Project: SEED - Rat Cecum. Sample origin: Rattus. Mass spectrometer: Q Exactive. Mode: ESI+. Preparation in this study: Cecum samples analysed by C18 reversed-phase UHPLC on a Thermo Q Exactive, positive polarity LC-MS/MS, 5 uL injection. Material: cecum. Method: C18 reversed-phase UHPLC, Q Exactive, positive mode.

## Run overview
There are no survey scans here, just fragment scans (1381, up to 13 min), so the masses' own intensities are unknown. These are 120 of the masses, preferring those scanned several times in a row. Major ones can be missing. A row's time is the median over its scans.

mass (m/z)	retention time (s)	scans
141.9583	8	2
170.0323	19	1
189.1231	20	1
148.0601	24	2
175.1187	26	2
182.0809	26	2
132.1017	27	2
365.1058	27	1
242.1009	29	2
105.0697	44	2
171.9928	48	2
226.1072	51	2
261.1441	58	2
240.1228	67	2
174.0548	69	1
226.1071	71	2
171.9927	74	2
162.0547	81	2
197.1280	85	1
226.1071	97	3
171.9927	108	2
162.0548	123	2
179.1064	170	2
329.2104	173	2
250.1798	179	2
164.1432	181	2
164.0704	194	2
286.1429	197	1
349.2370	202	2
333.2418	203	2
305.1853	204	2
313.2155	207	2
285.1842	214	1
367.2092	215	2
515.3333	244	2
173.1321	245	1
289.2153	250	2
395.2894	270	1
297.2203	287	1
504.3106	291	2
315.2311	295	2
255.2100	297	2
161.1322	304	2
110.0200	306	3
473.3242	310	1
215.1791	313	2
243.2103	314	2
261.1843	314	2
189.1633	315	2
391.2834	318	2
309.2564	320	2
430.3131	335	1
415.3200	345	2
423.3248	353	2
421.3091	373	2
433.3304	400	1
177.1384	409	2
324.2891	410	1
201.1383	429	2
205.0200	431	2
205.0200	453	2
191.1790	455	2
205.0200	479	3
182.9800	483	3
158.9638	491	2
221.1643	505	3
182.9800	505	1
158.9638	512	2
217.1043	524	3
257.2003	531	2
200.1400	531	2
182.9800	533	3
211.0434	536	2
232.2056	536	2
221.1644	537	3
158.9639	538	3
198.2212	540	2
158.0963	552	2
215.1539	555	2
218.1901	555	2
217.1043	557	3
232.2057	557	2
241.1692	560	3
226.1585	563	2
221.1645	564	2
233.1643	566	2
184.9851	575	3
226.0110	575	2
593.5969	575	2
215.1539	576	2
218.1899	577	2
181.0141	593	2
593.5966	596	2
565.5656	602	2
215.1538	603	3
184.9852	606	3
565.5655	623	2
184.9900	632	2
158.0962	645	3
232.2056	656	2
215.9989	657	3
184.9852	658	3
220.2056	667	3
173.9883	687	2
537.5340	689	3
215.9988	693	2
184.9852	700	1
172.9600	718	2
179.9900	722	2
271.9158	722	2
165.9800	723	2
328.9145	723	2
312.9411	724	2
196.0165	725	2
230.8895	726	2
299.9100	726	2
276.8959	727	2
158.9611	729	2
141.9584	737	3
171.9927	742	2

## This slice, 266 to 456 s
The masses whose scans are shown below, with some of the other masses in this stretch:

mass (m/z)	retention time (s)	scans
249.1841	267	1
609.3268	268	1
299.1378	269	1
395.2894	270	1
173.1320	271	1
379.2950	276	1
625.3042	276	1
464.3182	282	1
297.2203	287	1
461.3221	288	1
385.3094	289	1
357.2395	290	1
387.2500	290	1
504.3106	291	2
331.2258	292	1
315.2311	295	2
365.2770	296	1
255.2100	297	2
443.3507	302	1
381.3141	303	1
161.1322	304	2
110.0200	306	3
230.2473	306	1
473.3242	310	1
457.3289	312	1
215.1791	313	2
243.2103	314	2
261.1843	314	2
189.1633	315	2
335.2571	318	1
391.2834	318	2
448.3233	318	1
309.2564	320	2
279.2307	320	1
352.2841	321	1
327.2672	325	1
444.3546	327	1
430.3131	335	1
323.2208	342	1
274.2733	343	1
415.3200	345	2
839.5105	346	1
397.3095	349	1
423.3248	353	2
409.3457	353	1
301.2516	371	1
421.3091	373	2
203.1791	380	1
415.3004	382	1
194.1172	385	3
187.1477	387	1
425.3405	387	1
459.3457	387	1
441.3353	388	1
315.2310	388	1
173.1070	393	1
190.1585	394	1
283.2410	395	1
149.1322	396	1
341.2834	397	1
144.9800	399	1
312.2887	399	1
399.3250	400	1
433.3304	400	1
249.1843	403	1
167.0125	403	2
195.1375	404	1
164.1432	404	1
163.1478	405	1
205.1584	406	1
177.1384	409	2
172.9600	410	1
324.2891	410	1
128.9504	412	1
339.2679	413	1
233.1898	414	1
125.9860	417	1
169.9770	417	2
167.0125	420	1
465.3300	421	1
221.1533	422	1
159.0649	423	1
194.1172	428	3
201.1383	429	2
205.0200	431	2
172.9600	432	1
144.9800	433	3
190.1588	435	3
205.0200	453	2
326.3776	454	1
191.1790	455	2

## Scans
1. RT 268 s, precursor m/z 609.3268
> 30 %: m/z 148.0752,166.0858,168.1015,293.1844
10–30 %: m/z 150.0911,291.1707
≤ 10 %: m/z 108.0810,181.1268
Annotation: Ion formula C33H45N4O7+; adduct and structure open. Confidence 0.96.
Peak formulas, by exact mass: 108.0810: C7H10N+; 148.0752: C9H10NO+; 150.0911: C9H12NO+; 166.0858: C9H12NO2+; 168.1015: C9H14NO2+; 291.1707: C16H23N2O3+; 293.1844: C16H25N2O3+

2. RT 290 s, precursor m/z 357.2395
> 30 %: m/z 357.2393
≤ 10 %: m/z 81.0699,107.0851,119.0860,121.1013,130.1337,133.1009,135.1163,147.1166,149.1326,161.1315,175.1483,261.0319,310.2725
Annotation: Ion formula C21H34NaO3+; adduct and structure open. Another ion of the same compound would help confirm this. Confidence 0.94.
Peak formulas, by exact mass: 81.0699: C6H9+; 107.0851: C8H11+; 119.0860: C9H11+; 121.1013: C9H13+; 133.1009: C10H13+; 135.1163: C10H15+; 147.1166: C11H15+; 149.1326: C11H17+; 161.1315: C12H17+; 175.1483: C13H19+; 357.2393: C21H34NaO3+ (precursor)

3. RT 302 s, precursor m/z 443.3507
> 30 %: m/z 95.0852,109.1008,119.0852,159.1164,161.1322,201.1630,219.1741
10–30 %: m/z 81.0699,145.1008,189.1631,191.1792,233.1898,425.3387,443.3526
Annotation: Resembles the [M+H-H2O]+ spectrum of Asiatic Acid (CC1CCC2(C(=O)O)CCC3(C)C(=CCC4C5(C)CC(O)C(O)C(C)(CO)C5CCC43C)C2C1C, m/z 471.3469); the precursor differs by -CO. That gives C29H47O3+. The formula is firmer than the structure.
Peak formulas, by exact mass: 81.0699: C6H9+; 95.0852: C7H11+; 109.1008: C8H13+; 119.0852: C9H11+; 145.1008: C11H13+; 159.1164: C12H15+; 161.1322: C12H17+; 189.1631: C14H21+; 191.1792: C14H23+; 201.1630: C15H21+; 219.1741: C15H23O+; 233.1898: C16H25O+; 443.3526: C29H47O3+ (precursor)

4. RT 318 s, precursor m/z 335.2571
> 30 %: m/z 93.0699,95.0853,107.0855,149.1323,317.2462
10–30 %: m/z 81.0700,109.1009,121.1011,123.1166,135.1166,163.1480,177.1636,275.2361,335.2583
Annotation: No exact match. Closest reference: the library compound, CC(=CCCC(C)C1CCC(C)C12CC=C(C)C(O)C2)CO ([M+H-H2O]+ 289.2526), shifted by +46.0055 (+CH2O2). That gives C21H35O3+. The formula is firmer than the structure.
Peak formulas, by exact mass: 81.0700: C6H9+; 93.0699: C7H9+; 95.0853: C7H11+; 107.0855: C8H11+; 109.1009: C8H13+; 121.1011: C9H13+; 123.1166: C9H15+; 135.1166: C10H15+; 149.1323: C11H17+; 163.1480: C12H19+; 177.1636: C13H21+; 317.2462: C21H33O2+ loss of H2O; 335.2583: C21H35O3+ (precursor)

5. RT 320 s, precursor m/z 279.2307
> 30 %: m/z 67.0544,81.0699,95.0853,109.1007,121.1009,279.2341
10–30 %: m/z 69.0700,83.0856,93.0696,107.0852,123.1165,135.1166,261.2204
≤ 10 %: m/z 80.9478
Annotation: Tentative: FA 18:3 (C18H30O2, [M+H]+). Double-bond position and branching are not determined.
Peak formulas, by exact mass: 67.0544: C5H7+; 69.0700: C5H9+; 81.0699: C6H9+; 93.0696: C7H9+; 95.0853: C7H11+; 109.1007: C8H13+; 121.1009: C9H13+; 123.1165: C9H15+; 279.2341: C18H31O2+ (precursor)

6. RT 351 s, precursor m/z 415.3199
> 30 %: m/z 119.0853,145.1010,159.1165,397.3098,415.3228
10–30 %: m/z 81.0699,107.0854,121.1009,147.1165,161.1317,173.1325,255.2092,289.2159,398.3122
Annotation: trihydroxycholestanoic acid, C27H46O5, [M+H-2H2O]+, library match (level 2). SMILES CC(CCCC(C)C1CCC2C3C(O)CC4CC(O)CCC4(C)C3CC(O)C12C)C(=O)O.
Peak formulas, by exact mass: 107.0854: C8H11+; 119.0853: C9H11+; 121.1009: C9H13+; 145.1010: C11H13+; 147.1165: C11H15+; 159.1165: C12H15+; 161.1317: C12H17+; 173.1325: C13H17+; 289.2159: C19H29O2+; 397.3098: C27H41O2+ loss of H2O; 415.3228: C27H43O3+ (precursor)

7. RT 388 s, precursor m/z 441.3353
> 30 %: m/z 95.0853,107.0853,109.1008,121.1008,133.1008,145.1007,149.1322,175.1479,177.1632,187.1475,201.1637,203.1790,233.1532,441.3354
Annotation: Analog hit: Betulonic acid | C=C(C)C1CCC2(C(=O)O)CCC3(C)C(CCC4C5(C)CCC(=O)C(C)(C)C5CCC43C)C12 | [M+H]+ | delta -14.0157 | -CH2. Likely C29H44O3, observed as [M+H]+. Suggests one CH2 fewer (demethylated form or lower homolog). Treat the relationship as a lead only.
Peak formulas, by exact mass: 95.0853: C7H11+; 107.0853: C8H11+; 109.1008: C8H13+; 121.1008: C9H13+; 133.1008: C10H13+; 145.1007: C11H13+; 149.1322: C11H17+; 175.1479: C13H19+; 177.1632: C13H21+; 187.1475: C14H19+; 201.1637: C15H21+; 203.1790: C15H23+; 233.1532: C15H21O2+; 441.3354: C29H45O3+ (precursor)

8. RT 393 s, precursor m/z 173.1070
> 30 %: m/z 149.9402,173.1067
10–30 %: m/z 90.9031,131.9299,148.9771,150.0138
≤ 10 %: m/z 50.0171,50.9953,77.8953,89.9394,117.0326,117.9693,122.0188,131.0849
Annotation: Reads as inorganic or metal-containing ion. This scan alone may not settle the call. Confidence 0.78.

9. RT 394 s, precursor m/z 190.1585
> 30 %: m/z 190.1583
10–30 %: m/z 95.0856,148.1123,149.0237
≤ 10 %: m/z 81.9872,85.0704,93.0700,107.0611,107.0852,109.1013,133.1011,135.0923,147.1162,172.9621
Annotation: Best ion formula, uncertain: C13H20N+. Confidence 0.69.
Structure candidates for C13H19N [M+H]+, most likely first: C=C1CCC(C)C(C)(C)C1C=CC#N (0.10); C=C(C(C)C)C1CC(C#N)CC=C1C (0.03); CC1CCCC2(C)CCC(C#N)C=C12 (0.03); something else (0.84)
Peak formulas, by exact mass: 93.0700: C7H9+ loss of C6H11N; 95.0856: C7H11+ loss of C6H9N; 107.0852: C8H11+ loss of C5H9N; 109.1013: C8H13+ loss of C5H7N; 133.1011: C10H13+ loss of C3H7N; 147.1162: C11H15+ loss of C2H5N; 148.1123: C10H14N+ loss of C3H6; 190.1583: C13H20N+ (precursor)

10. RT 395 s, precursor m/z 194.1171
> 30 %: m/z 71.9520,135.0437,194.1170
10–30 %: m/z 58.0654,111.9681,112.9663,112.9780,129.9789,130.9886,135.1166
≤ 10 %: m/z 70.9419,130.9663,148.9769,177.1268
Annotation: Ion C11H16NO2+, likely [M]+ of C11H16NO2; structure open.

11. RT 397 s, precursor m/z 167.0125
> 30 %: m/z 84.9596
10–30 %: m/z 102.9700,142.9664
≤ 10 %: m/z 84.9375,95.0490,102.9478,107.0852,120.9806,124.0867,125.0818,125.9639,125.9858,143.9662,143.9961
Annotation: Reads as inorganic or metal-containing ion. Confidence 0.80.

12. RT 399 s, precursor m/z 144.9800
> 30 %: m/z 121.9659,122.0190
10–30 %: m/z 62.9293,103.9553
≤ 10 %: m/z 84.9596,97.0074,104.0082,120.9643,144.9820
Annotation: Reads as inorganic or metal-containing ion. Confidence 0.80.

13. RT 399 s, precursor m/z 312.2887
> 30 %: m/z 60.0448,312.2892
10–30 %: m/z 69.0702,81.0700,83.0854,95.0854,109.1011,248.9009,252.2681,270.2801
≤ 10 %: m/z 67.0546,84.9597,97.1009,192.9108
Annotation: A weak lead: Cer 19:0;O2, C19H39NO3, [M+H-H2O]+. Confidence 0.51.
Peak formulas, by exact mass: 60.0448: C2H6NO+; 67.0546: C5H7+; 69.0702: C5H9+; 81.0700: C6H9+; 83.0854: C6H11+; 95.0854: C7H11+; 97.1009: C7H13+; 109.1011: C8H13+; 252.2681: C17H34N+ loss of C2H4O2; 312.2892: C19H38NO2+ (precursor)

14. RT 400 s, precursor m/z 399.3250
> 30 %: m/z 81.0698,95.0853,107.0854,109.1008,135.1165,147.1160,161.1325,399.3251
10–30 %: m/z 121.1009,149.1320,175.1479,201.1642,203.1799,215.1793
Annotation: Ion C27H43O2+, likely [M+H-2H2O]+ of C27H46O4; structure open. Confidence 0.74. Likely class: Steroids and steroid derivatives.
Structure candidates, most likely first: 3beta,7beta-Dihydroxy-5beta-cholestan-26-oic acid, CC(CCCC(C)C1CCC2C3C(O)CC4CC(O)CCC4(C)C3CCC12C)C(=O)O as [M+H-2H2O]+ (0.21); 3-hydroxy-5-cholestenoic acid, CC(CCCC(C)C1CCC2C3CC=C4CC(O)CCC4(C)C3CCC12C)C(=O)O as [M+H-H2O]+ (0.20); something else (0.59)
Peak formulas, by exact mass: 81.0698: C6H9+; 95.0853: C7H11+; 107.0854: C8H11+; 109.1008: C8H13+; 121.1009: C9H13+; 135.1165: C10H15+; 147.1160: C11H15+; 149.1320: C11H17+; 161.1325: C12H17+; 175.1479: C13H19+; 201.1642: C15H21+; 203.1799: C15H23+; 215.1793: C16H23+; 399.3251: C27H43O2+ (precursor)

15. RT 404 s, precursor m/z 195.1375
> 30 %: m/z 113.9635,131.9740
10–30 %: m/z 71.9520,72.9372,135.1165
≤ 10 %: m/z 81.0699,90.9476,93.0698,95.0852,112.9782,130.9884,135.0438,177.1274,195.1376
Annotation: Ion C12H19O2+, likely [M+H]+ of C12H18O2; structure open. Much of the strong signal is not assigned to this ion.

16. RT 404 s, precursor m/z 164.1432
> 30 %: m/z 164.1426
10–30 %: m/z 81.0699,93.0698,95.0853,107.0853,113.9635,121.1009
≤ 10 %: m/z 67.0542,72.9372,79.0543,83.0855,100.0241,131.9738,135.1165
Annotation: Reads as inorganic or metal-containing ion. This scan alone may not settle the call. Confidence 0.78.

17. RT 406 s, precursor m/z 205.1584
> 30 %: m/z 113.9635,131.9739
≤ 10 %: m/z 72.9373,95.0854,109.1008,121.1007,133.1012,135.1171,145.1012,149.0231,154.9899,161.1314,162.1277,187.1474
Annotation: Ion formula C14H21O+; adduct and structure open. Much of the strong signal is not assigned to this ion.

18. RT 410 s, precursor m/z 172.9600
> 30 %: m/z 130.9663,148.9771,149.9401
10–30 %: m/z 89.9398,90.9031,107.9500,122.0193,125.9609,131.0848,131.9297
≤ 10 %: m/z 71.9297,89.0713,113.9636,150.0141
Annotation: Reads as inorganic or metal-containing ion. Confidence 0.80.

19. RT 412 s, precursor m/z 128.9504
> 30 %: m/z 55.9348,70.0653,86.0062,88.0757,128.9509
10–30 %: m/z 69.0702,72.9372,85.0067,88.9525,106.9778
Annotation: Likely iron adduct ion: FeC2H3NO2+. This scan alone may not settle the call. Confidence 0.95.

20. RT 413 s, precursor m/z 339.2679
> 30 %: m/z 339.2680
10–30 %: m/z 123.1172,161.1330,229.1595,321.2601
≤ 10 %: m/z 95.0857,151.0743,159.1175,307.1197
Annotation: Best ion formula, uncertain: C24H35O+. This scan alone may not settle the call. Confidence 0.72.
Structure candidates for C24H34O [M+H]+, most likely first: CC12CCC3C(CCC4CC(=C5C=CC=C5)CCC43C)C1CCC2O (0.10); something else (0.90)
Peak formulas, by exact mass: 95.0857: C7H11+; 123.1172: C9H15+; 159.1175: C12H15+; 161.1330: C12H17+; 339.2680: C24H35O+ (precursor)

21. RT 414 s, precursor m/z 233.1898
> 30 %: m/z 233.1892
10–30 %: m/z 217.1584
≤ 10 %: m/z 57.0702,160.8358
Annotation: Best ion formula, uncertain: C16H25O+. Confidence 0.89.
Peak formulas, by exact mass: 57.0702: C4H9+; 217.1584: C15H21O+ loss of CH4; 233.1892: C16H25O+ (precursor)

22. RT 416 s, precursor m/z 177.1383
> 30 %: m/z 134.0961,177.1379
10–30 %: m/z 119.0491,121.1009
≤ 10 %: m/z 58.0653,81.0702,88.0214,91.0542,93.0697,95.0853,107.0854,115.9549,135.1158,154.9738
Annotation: Ion C11H17N2+, likely [M+H]+ of C11H16N2; structure open. Confidence 0.89.
Structure candidates for C11H16N2 [M+H]+, most likely first: 1-(3-Methylphenyl)piperazine, Cc1cccc(N2CCNCC2)c1 (0.10); 1-(4-methylphenyl)piperazine, Cc1ccc(N2CCNCC2)cc1 (0.06); Ortho-Methylphenylpiperazine, Cc1ccccc1N1CCNCC1 (0.04); something else (0.80)
Peak formulas, by exact mass: 58.0653: C3H8N+; 81.0702: C6H9+ loss of C5H8N2; 91.0542: C7H7+ loss of C4H10N2; 93.0697: C7H9+ loss of C4H8N2; 95.0853: C7H11+ loss of C4H6N2; 107.0854: C8H11+ loss of C3H6N2; 121.1009: C9H13+ loss of C2H4N2; 134.0961: C9H12N+ loss of C2H5N; 135.1158: C10H15+ loss of CH2N2; 177.1379: C11H17N2+ (precursor)

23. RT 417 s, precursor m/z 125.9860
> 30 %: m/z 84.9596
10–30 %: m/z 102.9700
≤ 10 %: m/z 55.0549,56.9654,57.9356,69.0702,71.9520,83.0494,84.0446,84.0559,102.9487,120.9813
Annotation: Likely calcium adduct ion: CaC3H4NO2+. Confidence 0.65.

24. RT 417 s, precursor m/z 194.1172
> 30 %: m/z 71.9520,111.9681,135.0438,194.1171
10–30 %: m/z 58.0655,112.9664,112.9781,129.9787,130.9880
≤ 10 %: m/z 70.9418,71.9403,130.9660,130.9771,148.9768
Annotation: Ion C11H16NO2+, likely [M]+ of C11H16NO2; structure open.

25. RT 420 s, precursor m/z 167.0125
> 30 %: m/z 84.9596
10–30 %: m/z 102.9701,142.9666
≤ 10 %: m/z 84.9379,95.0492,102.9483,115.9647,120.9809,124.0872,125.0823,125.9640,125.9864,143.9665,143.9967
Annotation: Reads as inorganic or metal-containing ion. Confidence 0.80.

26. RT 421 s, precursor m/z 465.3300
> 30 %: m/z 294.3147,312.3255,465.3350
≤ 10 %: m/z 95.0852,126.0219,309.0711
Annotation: Formula candidates: C26H45N2O5+ 0.10. By mass alone: 95.0852 C7H11+.

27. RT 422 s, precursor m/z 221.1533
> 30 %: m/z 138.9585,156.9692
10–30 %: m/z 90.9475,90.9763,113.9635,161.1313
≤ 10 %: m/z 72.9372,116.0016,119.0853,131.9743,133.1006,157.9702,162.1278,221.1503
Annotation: Best ion formula, uncertain: C14H21O2+. Much of the strong signal is not assigned to this ion.

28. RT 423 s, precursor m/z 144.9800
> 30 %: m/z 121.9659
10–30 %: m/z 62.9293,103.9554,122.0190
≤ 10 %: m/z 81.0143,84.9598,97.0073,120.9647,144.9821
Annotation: Reads as inorganic or metal-containing ion. Confidence 0.80.

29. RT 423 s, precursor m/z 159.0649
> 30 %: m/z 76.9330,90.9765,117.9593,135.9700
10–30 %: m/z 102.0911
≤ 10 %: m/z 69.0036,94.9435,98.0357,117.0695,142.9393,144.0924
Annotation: Reads as inorganic or metal-containing ion. This scan alone may not settle the call. Confidence 0.78.

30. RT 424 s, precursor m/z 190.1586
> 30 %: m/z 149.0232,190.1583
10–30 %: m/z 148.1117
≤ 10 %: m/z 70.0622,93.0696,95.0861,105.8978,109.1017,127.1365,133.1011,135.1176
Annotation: Ion formula C13H20N+; adduct and structure open. This scan alone may not settle the call.

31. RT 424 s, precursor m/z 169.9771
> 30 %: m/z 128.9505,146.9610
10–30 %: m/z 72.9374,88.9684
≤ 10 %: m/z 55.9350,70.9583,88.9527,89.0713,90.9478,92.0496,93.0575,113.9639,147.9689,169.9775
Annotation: Reads as inorganic or metal-containing ion. Confidence 0.80.

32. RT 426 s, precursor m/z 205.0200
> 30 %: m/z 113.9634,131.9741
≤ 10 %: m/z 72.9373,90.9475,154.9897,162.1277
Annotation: Reads as inorganic or metal-containing ion. Confidence 0.80.

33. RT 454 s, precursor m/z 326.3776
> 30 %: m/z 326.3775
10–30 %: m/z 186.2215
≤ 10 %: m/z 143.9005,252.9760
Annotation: [M]+ of C22H48N: Didecyl-dimethylammonium, CCCCCCCCCC[N+](C)(C)CCCCCCCCCC, or an isomer much like it. Confidence 0.90. Likely class: Organonitrogen compounds.
Peak formulas, by exact mass: 186.2215: C12H28N+; 326.3775: C22H48N+ (precursor)

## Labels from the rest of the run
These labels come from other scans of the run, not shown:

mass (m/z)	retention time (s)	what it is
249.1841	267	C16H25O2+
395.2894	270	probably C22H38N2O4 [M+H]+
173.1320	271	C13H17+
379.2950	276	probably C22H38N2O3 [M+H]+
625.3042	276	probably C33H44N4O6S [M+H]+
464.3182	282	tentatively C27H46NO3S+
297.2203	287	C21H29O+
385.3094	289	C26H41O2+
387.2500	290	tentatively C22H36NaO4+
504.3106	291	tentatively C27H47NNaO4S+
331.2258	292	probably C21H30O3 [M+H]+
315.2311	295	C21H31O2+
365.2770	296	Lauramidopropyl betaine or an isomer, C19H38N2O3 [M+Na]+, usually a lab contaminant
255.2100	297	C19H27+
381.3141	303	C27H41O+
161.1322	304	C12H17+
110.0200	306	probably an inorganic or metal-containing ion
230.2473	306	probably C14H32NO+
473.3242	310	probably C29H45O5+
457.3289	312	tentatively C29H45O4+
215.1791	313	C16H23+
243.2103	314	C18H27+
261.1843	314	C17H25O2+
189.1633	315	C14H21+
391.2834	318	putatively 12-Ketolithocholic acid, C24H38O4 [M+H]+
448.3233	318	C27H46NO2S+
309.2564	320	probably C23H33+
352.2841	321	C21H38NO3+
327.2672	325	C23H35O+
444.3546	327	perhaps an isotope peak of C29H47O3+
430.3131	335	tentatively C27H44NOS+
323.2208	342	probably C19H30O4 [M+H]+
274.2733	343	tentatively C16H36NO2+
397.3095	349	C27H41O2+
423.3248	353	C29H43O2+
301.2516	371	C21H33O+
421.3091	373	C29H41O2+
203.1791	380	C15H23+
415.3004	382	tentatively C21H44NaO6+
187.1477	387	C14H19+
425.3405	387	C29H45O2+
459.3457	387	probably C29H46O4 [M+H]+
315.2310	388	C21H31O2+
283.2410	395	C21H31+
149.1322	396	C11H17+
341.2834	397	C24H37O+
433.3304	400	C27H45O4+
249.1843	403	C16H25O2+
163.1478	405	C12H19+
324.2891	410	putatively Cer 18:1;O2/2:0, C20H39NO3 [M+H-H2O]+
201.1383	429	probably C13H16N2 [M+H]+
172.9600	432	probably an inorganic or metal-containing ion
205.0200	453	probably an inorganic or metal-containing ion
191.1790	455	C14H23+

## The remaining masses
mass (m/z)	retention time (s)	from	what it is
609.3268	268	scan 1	C33H45N4O7+
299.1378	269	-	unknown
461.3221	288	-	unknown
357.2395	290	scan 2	probably C21H34NaO3+
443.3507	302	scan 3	C29H47O3+
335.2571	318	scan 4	C21H35O3+
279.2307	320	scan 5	tentatively FA 18:3 or an isomer, C18H30O2 [M+H]+
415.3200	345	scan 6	putatively trihydroxycholestanoic acid, C27H46O5 [M+H-2H2O]+
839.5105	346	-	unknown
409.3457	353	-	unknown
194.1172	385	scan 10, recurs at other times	probably C11H16NO2 [M]+ (perhaps background, or a peak's tail)
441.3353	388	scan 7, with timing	probably [M+H-H2O]+ of the molecule that gives 459.3457 (C29H46O4)
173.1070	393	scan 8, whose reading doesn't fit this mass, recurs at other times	unknown (perhaps background, or a peak's tail)
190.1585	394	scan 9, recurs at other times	tentatively C13H20N+ (perhaps background, or a peak's tail)
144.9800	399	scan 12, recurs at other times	probably an inorganic or metal-containing ion (perhaps background, or a peak's tail)
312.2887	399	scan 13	tentatively Cer 19:0;O2, C19H39NO3 [M+H-H2O]+
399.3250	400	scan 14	probably C27H46O4 [M+H-2H2O]+
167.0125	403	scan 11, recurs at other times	probably an inorganic or metal-containing ion (perhaps background, or a peak's tail)
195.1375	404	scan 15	probably C12H18O2 [M+H]+ (the spectrum may be mixed)
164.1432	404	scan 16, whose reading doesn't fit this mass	unknown
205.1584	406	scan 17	probably C14H21O+ (the spectrum may be mixed)
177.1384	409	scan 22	probably C11H16N2 [M+H]+
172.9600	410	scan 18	probably an inorganic or metal-containing ion
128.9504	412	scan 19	probably an iron adduct ion
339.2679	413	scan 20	tentatively C24H35O+
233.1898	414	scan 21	tentatively C16H25O+
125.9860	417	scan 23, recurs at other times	probably a calcium adduct ion (perhaps background, or a peak's tail)
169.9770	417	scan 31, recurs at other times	probably an inorganic or metal-containing ion (perhaps background, or a peak's tail)
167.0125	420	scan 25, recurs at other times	probably an inorganic or metal-containing ion (perhaps background, or a peak's tail)
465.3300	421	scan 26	unknown
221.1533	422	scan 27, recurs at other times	tentatively C14H21O2+ (the spectrum may be mixed) (perhaps background, or a peak's tail)
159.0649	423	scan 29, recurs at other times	probably an inorganic or metal-containing ion (perhaps background, or a peak's tail)
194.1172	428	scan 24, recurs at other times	probably C11H16NO2 [M]+ (perhaps background, or a peak's tail)
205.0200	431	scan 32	probably an inorganic or metal-containing ion
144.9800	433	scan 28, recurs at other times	probably an inorganic or metal-containing ion (perhaps background, or a peak's tail)
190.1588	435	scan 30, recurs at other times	probably C13H20N+ (perhaps background, or a peak's tail)
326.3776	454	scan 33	Didecyl-dimethylammonium or an isomer, C22H48N [M]+, usually a lab contaminant

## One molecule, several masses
- At 387 s, 2 masses probably come from one molecule, C29H46O4: 459.3457 [M+H]+ and 441.3353 [M+H-H2O]+.